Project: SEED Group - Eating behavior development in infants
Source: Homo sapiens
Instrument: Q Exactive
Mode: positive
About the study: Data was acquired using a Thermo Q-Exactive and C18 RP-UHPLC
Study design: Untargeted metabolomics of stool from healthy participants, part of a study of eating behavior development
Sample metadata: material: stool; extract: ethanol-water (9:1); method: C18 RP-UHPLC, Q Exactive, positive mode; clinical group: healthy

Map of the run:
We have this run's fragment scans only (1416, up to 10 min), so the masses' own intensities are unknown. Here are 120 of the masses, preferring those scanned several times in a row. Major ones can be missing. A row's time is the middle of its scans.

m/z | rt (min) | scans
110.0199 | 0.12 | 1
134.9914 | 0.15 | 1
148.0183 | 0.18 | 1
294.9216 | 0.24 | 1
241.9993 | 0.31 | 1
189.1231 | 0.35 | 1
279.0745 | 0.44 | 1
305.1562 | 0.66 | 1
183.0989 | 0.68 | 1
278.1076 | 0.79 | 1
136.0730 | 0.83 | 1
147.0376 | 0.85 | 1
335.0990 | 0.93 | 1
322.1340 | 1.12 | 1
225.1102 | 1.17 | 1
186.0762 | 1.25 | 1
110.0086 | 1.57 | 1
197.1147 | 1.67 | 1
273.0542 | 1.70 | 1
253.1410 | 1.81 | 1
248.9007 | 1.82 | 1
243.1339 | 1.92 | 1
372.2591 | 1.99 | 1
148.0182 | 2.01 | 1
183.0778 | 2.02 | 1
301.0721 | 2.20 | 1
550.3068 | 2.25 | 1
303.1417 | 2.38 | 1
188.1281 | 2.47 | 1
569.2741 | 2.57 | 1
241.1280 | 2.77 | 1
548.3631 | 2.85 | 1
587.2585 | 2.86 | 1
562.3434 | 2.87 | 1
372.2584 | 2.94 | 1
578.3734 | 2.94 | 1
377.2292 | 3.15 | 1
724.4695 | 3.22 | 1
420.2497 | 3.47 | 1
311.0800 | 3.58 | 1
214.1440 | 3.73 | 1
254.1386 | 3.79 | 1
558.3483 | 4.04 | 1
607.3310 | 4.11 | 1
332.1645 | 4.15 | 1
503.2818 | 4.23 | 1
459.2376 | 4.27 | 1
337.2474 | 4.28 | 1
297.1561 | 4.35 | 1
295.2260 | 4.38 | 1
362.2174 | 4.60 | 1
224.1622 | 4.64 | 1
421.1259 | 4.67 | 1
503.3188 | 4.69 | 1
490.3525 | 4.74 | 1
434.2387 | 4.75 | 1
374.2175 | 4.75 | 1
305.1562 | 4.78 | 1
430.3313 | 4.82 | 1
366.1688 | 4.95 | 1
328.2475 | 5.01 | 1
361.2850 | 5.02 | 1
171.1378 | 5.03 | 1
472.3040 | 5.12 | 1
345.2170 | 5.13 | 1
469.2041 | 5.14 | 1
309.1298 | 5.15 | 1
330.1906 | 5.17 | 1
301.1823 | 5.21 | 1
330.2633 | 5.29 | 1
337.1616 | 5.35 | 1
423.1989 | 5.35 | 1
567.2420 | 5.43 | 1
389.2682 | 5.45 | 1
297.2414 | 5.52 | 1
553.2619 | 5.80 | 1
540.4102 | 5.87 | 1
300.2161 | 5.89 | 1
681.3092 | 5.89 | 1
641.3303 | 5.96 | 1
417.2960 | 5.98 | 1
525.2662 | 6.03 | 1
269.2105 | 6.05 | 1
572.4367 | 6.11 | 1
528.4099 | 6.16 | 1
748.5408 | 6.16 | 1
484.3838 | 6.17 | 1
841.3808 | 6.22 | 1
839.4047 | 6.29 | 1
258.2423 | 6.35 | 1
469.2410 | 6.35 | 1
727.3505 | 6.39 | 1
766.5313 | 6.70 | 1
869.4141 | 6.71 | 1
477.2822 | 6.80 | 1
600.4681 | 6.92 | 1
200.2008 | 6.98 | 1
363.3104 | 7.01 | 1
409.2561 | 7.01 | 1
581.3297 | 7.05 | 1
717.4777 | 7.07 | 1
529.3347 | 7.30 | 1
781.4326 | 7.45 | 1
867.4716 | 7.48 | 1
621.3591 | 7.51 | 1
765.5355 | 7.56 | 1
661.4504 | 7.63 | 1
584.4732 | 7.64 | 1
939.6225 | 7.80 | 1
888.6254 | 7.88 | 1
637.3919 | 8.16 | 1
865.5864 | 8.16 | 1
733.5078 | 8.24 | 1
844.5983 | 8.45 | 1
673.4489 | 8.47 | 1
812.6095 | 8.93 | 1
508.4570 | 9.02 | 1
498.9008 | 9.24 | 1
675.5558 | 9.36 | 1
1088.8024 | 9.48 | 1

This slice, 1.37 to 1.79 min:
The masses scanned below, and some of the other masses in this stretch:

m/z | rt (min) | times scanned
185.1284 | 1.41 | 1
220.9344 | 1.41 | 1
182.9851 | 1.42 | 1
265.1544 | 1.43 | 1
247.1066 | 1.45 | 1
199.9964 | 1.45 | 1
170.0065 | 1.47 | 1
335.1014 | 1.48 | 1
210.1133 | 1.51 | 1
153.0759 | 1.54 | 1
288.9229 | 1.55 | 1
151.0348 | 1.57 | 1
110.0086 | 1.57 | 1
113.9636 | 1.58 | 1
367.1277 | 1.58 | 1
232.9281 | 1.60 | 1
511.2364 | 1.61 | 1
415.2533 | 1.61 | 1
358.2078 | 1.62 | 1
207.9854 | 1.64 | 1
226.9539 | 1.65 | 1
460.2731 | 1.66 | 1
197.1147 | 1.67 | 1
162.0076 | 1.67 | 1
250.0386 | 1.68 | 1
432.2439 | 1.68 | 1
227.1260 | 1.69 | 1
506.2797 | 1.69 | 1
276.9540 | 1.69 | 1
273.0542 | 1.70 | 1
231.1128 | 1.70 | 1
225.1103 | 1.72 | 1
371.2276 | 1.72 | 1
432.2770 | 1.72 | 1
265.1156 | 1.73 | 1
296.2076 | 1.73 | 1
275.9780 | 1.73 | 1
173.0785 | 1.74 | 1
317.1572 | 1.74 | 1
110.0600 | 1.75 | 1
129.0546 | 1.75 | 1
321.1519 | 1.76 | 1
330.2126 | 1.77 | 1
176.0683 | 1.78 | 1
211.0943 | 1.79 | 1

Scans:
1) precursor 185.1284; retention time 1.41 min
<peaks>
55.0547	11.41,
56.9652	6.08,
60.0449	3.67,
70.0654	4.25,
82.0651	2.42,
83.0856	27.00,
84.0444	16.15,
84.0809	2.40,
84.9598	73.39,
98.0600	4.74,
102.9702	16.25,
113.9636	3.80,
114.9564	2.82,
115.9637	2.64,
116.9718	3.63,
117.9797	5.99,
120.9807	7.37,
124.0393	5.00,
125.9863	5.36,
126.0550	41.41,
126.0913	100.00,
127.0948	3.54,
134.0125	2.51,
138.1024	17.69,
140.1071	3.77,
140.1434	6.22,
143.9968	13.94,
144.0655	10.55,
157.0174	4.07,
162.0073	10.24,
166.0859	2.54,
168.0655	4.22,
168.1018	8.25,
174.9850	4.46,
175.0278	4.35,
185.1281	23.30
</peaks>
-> Tentative composition C9H17N2O2+. This ion alone may not settle the call.
Peak formulas, by exact mass: 185.1281 precursor | 168.1018 C9H14NO2+ (NH3 lost) | 126.0913 C7H12NO+ (C2H5NO lost) | 126.0550 C6H8NO2+ (C3H9N lost) | 98.0600 C5H8NO+ (C4H9NO lost) | 84.0444 C4H6NO+ | 83.0856 C6H11+ | 70.0654 C4H8N+ | 55.0547 C4H7+

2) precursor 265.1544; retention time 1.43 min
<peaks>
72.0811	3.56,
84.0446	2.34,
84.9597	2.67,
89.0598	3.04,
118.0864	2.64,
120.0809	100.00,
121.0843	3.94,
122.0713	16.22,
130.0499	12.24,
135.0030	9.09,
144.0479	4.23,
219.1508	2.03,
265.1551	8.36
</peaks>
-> Level 3: C14H20N2O3 | [M+H]+ | Phenylalanylvaline or isomer | CC(C)C(NC(=O)C(N)Cc1ccccc1)C(=O)O. (Organic acids and derivatives / Carboxylic acids and derivatives).
Peak formulas, by exact mass: 265.1551 precursor | 120.0809 C8H10N+ | 118.0864 C5H12NO2+ | 72.0811 C4H10N+

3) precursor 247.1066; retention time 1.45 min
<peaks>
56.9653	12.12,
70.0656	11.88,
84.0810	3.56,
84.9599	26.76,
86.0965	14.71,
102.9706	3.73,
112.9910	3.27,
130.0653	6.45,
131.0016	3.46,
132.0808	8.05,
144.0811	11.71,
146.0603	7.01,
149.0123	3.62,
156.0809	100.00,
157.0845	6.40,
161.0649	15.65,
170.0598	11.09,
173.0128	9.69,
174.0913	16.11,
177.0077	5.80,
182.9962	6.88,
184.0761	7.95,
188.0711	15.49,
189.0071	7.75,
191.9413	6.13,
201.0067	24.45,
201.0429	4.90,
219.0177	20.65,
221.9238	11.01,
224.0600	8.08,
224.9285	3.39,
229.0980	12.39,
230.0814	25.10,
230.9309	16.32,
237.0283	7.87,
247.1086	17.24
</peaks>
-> Likely formula C13H14N2O3 ([M+H]+, ion C13H15N2O3+). A better scan would help confirm this.
Chance of each structure for C13H14N2O3 [M+H]+: 2-[[1-(1H-indol-3-yl)-1-oxopropan-2-yl]amino]acetic acid, CC(NCC(=O)O)C(=O)c1c[nH]c2ccccc12 15% | 2-[[2-(1H-indol-3-yl)-2-oxoethyl]amino]propanoic acid, CC(NCC(=O)c1c[nH]c2ccccc12)C(=O)O 11% | none of these 74%
Peak formulas, by exact mass: 247.1086 precursor | 230.0814 C13H12NO3+ (NH3 lost) | 229.0980 C13H13N2O2+ (H2O lost) | 188.0711 C11H10NO2+ (C2H5NO lost) | 184.0761 C12H10NO+ (CH5NO2 lost) | 174.0913 C11H12NO+ (C2H3NO2 lost) | 170.0598 C11H8NO+ (C2H7NO2 lost) | 156.0809 C11H10N+ (C2H5NO3 lost) | 146.0603 C9H8NO+ | 144.0811 C10H10N+ | 132.0808 C9H10N+ | 130.0653 C9H8N+ | 70.0656 C4H8N+

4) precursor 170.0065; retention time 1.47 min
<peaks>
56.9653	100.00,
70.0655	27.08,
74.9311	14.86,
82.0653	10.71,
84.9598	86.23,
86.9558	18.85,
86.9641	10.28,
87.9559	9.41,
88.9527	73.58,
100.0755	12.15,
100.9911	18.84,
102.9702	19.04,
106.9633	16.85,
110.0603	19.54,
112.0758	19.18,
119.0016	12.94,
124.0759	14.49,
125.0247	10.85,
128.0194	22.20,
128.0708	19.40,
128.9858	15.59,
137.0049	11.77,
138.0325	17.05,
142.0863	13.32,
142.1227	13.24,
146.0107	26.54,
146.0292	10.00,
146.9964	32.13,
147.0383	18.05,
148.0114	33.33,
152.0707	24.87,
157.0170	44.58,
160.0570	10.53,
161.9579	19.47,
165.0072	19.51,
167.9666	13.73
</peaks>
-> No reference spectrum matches. No confident formula.

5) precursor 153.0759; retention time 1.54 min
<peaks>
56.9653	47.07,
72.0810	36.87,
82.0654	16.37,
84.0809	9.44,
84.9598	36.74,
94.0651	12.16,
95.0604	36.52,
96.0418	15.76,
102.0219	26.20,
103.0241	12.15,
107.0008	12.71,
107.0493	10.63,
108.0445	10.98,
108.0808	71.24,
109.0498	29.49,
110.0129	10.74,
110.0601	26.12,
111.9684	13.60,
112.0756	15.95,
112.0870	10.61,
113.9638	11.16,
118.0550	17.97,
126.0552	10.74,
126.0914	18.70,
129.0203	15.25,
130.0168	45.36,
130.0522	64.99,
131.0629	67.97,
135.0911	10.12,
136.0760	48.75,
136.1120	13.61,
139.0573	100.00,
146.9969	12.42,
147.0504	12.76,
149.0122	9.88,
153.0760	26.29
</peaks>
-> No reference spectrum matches. No confident formula. By mass alone: 110.0601 C6H8NO+, 108.0445 C6H6NO+, 95.0604 C5H7N2+, 84.0809 C5H10N+, 82.0654 C5H8N+.

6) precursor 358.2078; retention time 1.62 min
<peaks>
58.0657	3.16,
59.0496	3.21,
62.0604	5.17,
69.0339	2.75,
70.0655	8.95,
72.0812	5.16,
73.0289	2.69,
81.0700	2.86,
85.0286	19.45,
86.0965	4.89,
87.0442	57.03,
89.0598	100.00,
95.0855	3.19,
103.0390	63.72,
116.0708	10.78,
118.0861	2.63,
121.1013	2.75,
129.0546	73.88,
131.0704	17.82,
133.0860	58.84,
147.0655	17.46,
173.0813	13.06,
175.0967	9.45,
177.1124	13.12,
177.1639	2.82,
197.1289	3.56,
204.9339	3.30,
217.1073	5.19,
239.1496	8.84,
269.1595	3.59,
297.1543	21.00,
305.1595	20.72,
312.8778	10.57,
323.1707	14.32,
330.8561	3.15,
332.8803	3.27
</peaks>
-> Tentative composition C14H32NO9+. This ion alone may not settle the call.
Peak formulas, by exact mass: 323.1707 C14H27O8+ (H2O + NH3 lost) | 305.1595 C14H25O7+ (2 H2O + NH3 lost) | 297.1543 C12H25O8+ (C2H7NO lost) | 239.1496 C10H23O6+ | 177.1124 C8H17O4+ | 175.0967 C8H15O4+ | 173.0813 C8H13O4+ | 147.0655 C6H11O4+ | 131.0704 C6H11O3+ | 129.0546 C6H9O3+ | 116.0708 C5H10NO2+ | 103.0390 C4H7O3+ | 89.0598 C4H9O2+ | 87.0442 C4H7O2+ | 86.0965 C5H12N+ | 85.0286 C4H5O2+ | 72.0812 C4H10N+ | 70.0655 C4H8N+ | 62.0604 C2H8NO+

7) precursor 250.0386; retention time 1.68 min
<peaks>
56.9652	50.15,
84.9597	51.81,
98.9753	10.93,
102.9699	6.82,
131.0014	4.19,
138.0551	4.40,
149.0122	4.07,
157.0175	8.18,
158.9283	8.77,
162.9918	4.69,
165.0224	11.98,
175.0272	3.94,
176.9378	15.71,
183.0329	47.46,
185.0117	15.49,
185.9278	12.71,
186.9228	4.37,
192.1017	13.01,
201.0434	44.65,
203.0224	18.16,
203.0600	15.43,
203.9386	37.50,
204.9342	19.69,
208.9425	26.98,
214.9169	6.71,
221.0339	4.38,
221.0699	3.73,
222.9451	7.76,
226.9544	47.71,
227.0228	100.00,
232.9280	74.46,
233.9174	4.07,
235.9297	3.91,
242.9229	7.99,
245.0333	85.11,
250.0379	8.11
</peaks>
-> Likely metal adduct ion.

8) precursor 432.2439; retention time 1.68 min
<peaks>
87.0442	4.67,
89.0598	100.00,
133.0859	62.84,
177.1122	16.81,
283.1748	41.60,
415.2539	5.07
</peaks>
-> Tentative composition C17H38NO11+.
Chance of each structure for C17H34O11 [M+NH4]+: OCCOCCOCCOCCOCCOCCOC1OCC(O)C(O)C1O (in silico) 9% | O=C(O)OCCOCCOCCOCCOCCOCCOCCOCCO 8% | OCCOCCOCCOCCOCCOCCOC1OC(CO)C(O)C1O (in silico) 4% | none of these 79%
Peak formulas, by exact mass: 283.1748 C12H27O7+ | 177.1122 C8H17O4+ | 89.0598 C4H9O2+ | 87.0442 C4H7O2+

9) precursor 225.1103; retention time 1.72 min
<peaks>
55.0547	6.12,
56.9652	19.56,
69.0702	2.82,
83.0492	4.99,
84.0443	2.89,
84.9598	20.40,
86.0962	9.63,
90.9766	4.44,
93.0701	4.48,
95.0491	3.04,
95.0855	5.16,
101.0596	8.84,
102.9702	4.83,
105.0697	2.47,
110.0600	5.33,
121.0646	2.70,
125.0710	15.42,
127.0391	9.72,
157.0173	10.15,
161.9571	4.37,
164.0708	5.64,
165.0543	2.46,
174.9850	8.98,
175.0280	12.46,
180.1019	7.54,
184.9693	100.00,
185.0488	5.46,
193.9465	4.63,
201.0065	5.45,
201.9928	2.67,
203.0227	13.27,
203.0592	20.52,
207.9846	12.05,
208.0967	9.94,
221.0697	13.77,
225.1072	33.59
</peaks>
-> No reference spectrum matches. No confident formula. By mass alone: 127.0391 C6H7O3+, 95.0855 C7H11+, 86.0962 C5H12N+, 55.0547 C4H7+.

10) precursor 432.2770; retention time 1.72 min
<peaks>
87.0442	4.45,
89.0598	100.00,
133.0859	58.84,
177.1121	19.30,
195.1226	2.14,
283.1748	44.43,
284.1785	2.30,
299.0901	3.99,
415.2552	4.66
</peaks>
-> Likely Nonaethylene glycol, OCCOCCOCCOCCOCCOCCOCCOCCOCCO (C18H38O10, [M+NH4]+). Likely class: Organooxygen compounds.
Chance of each structure for C18H38O10 [M+NH4]+: Nonaethylene glycol, OCCOCCOCCOCCOCCOCCOCCOCCOCCO 86% | none of these 14%
Peak formulas, by exact mass: 415.2552 C18H39O10+ (NH3 lost) | 283.1748 C12H27O7+ | 177.1121 C8H17O4+ | 89.0598 C4H9O2+ | 87.0442 C4H7O2+

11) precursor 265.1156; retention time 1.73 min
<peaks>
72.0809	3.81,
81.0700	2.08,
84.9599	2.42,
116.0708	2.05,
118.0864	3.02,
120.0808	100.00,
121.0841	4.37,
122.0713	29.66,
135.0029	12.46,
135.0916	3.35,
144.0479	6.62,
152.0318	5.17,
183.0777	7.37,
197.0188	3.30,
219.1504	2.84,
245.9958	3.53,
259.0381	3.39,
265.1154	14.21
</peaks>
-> Tentative composition C11H18N2NaO4+. This ion alone may not settle the call.
Peak formulas, by exact mass: 265.1154 precursor | 152.0318 C5H7NNaO3+ | 120.0808 C8H10N+

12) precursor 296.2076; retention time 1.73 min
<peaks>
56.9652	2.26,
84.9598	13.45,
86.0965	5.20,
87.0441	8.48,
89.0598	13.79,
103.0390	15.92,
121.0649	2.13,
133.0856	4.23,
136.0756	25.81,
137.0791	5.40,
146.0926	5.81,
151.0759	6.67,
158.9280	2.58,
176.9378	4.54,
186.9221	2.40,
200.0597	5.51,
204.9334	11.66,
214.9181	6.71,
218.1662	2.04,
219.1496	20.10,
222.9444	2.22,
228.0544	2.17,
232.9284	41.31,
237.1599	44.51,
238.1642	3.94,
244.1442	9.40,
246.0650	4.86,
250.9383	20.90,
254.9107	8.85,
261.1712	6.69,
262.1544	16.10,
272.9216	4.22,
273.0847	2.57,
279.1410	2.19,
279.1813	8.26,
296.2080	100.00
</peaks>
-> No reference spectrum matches. No confident formula. Mass differences fit NH3 to 279.1813, H2O + NH3 to 261.1712. By mass alone: 146.0926 C5H12N3O2+, 89.0598 C4H9O2+, 87.0441 C4H7O2+, 86.0965 C5H12N+. Often a marker: 89.0598 (polyethylene glycol unit); isomers are possible.

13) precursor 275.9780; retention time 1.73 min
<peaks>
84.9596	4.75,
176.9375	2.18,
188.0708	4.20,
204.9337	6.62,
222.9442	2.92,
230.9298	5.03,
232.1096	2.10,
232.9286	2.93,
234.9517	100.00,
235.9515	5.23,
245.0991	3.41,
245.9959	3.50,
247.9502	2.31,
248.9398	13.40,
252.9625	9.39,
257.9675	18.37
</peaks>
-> Likely inorganic or metal-containing ion.

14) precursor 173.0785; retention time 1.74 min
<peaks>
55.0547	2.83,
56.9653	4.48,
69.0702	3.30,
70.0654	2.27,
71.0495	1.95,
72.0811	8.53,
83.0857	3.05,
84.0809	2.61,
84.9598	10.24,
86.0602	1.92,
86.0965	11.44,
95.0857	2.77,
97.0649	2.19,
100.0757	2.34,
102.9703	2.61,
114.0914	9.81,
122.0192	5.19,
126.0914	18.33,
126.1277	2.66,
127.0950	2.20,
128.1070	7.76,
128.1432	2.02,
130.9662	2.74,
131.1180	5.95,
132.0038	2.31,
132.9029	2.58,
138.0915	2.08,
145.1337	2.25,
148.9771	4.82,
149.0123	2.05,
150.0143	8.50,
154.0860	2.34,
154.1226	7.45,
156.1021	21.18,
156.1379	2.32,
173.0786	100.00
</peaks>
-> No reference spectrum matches. No confident formula. By mass alone: 100.0757 C5H10NO+, 70.0654 C4H8N+.

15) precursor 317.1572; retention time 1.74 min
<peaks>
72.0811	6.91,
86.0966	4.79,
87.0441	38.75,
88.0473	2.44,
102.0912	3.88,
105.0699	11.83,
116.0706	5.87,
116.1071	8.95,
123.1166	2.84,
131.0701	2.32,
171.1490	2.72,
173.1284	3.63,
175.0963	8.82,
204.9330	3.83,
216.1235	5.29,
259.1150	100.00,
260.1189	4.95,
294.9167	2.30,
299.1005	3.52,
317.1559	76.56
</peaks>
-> Likely formula C13H26O7 ([M+Na]+, ion C13H26NaO7+). This ion alone may not settle the call.
Peak formulas, by exact mass: 317.1559 precursor | 259.1150 C10H20NaO6+ (C3H6O lost) | 175.0963 C8H15O4+ | 105.0699 C8H9+ | 87.0441 C4H7O2+

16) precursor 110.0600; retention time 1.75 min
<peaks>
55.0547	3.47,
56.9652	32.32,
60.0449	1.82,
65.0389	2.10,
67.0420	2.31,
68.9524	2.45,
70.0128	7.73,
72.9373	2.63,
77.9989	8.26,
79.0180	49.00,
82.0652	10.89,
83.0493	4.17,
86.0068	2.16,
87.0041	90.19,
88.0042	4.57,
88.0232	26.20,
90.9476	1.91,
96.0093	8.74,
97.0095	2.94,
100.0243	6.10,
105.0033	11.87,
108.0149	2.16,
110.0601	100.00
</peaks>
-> Ion formula C6H8NO+; adduct and structure open. Possibly formed in the source. Some main peaks are unassigned, so the spectrum may be mixed.

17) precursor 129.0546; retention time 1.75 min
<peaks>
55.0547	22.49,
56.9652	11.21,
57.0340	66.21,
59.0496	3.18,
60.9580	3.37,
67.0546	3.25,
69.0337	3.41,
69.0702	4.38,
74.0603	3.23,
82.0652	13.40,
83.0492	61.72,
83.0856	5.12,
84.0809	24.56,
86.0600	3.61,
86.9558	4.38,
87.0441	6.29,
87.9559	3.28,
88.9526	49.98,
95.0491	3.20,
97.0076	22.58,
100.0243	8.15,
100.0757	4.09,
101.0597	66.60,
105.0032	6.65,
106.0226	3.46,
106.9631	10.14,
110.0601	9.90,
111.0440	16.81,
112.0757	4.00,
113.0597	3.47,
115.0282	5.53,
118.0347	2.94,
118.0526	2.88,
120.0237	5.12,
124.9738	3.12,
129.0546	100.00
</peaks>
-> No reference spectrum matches. No confident formula. Mass differences fit H2O to 111.0440, CO to 101.0597, CH2O2 to 83.0492, C2H2O3 to 55.0547. By mass alone: 113.0597 C6H9O2+, 111.0440 C6H7O2+, 101.0597 C5H9O2+, 87.0441 C4H7O2+, 83.0492 C5H7O+, 69.0702 C5H9+, 69.0337 C4H5O+, 57.0340 C3H5O+, 55.0547 C4H7+.

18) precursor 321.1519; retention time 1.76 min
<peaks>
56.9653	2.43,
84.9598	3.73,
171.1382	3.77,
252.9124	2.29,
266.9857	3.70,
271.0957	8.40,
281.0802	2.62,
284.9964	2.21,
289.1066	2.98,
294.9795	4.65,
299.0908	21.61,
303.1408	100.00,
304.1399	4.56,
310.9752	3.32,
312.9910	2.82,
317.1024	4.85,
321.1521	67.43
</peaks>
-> Tentative composition C12H26NaO8+. This ion alone may not settle the call.
Peak formulas, by exact mass: 321.1521 precursor | 303.1408 C12H24NaO7+ (H2O lost)

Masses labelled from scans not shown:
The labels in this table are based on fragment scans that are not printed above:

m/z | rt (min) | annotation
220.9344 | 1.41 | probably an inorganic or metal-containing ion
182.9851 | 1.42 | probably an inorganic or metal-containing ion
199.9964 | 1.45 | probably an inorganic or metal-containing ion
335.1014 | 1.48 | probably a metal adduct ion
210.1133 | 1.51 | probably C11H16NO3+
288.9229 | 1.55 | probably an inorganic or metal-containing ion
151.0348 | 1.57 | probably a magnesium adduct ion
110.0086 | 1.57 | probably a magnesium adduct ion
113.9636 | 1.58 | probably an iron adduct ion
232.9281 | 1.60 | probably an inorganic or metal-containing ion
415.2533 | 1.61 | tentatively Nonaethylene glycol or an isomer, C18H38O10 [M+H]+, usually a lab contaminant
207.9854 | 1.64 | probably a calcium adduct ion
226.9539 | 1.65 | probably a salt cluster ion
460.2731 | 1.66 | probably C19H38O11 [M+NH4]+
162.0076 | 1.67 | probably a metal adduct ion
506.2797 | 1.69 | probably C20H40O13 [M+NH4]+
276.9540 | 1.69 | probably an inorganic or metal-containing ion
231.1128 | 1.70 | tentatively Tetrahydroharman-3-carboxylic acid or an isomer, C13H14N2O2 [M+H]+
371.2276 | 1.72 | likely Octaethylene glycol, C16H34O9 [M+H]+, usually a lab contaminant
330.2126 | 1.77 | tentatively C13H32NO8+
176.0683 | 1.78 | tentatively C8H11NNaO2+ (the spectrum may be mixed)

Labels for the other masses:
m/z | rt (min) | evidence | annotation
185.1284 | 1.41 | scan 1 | tentatively C9H17N2O2+
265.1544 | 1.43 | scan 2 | tentatively Phenylalanylvaline or an isomer, C14H20N2O3 [M+H]+
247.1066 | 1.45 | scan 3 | probably C13H14N2O3 [M+H]+
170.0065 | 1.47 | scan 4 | no label
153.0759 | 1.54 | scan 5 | no label
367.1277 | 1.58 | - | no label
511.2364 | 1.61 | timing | probably [M+Na]+ of the molecule that gives 506.2797 (C20H40O13)
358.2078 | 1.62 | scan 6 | tentatively C14H32NO9+
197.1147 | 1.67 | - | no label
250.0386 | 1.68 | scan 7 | probably a metal adduct ion
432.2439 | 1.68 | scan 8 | tentatively C17H38NO11+
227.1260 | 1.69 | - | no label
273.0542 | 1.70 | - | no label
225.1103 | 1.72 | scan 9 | no label
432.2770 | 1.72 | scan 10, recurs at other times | likely Nonaethylene glycol, C18H38O10 [M+NH4]+, usually a lab contaminant (perhaps background, or a peak's tail)
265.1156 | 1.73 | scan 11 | tentatively C11H18N2NaO4+
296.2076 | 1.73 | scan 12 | no label
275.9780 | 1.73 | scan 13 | probably an inorganic or metal-containing ion
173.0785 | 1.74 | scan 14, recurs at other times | no label (perhaps background, or a peak's tail)
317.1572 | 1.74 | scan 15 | probably C13H26O7 [M+Na]+
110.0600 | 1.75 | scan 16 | probably C6H8NO+ (the spectrum may be mixed)
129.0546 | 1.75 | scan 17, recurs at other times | no label (perhaps background, or a peak's tail)
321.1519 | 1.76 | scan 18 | tentatively C12H26NaO8+
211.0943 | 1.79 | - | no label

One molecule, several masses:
- At 1.69 min, 2 masses probably come from one molecule, C20H40O13: 506.2797 [M+NH4]+ and 511.2364 [M+Na]+.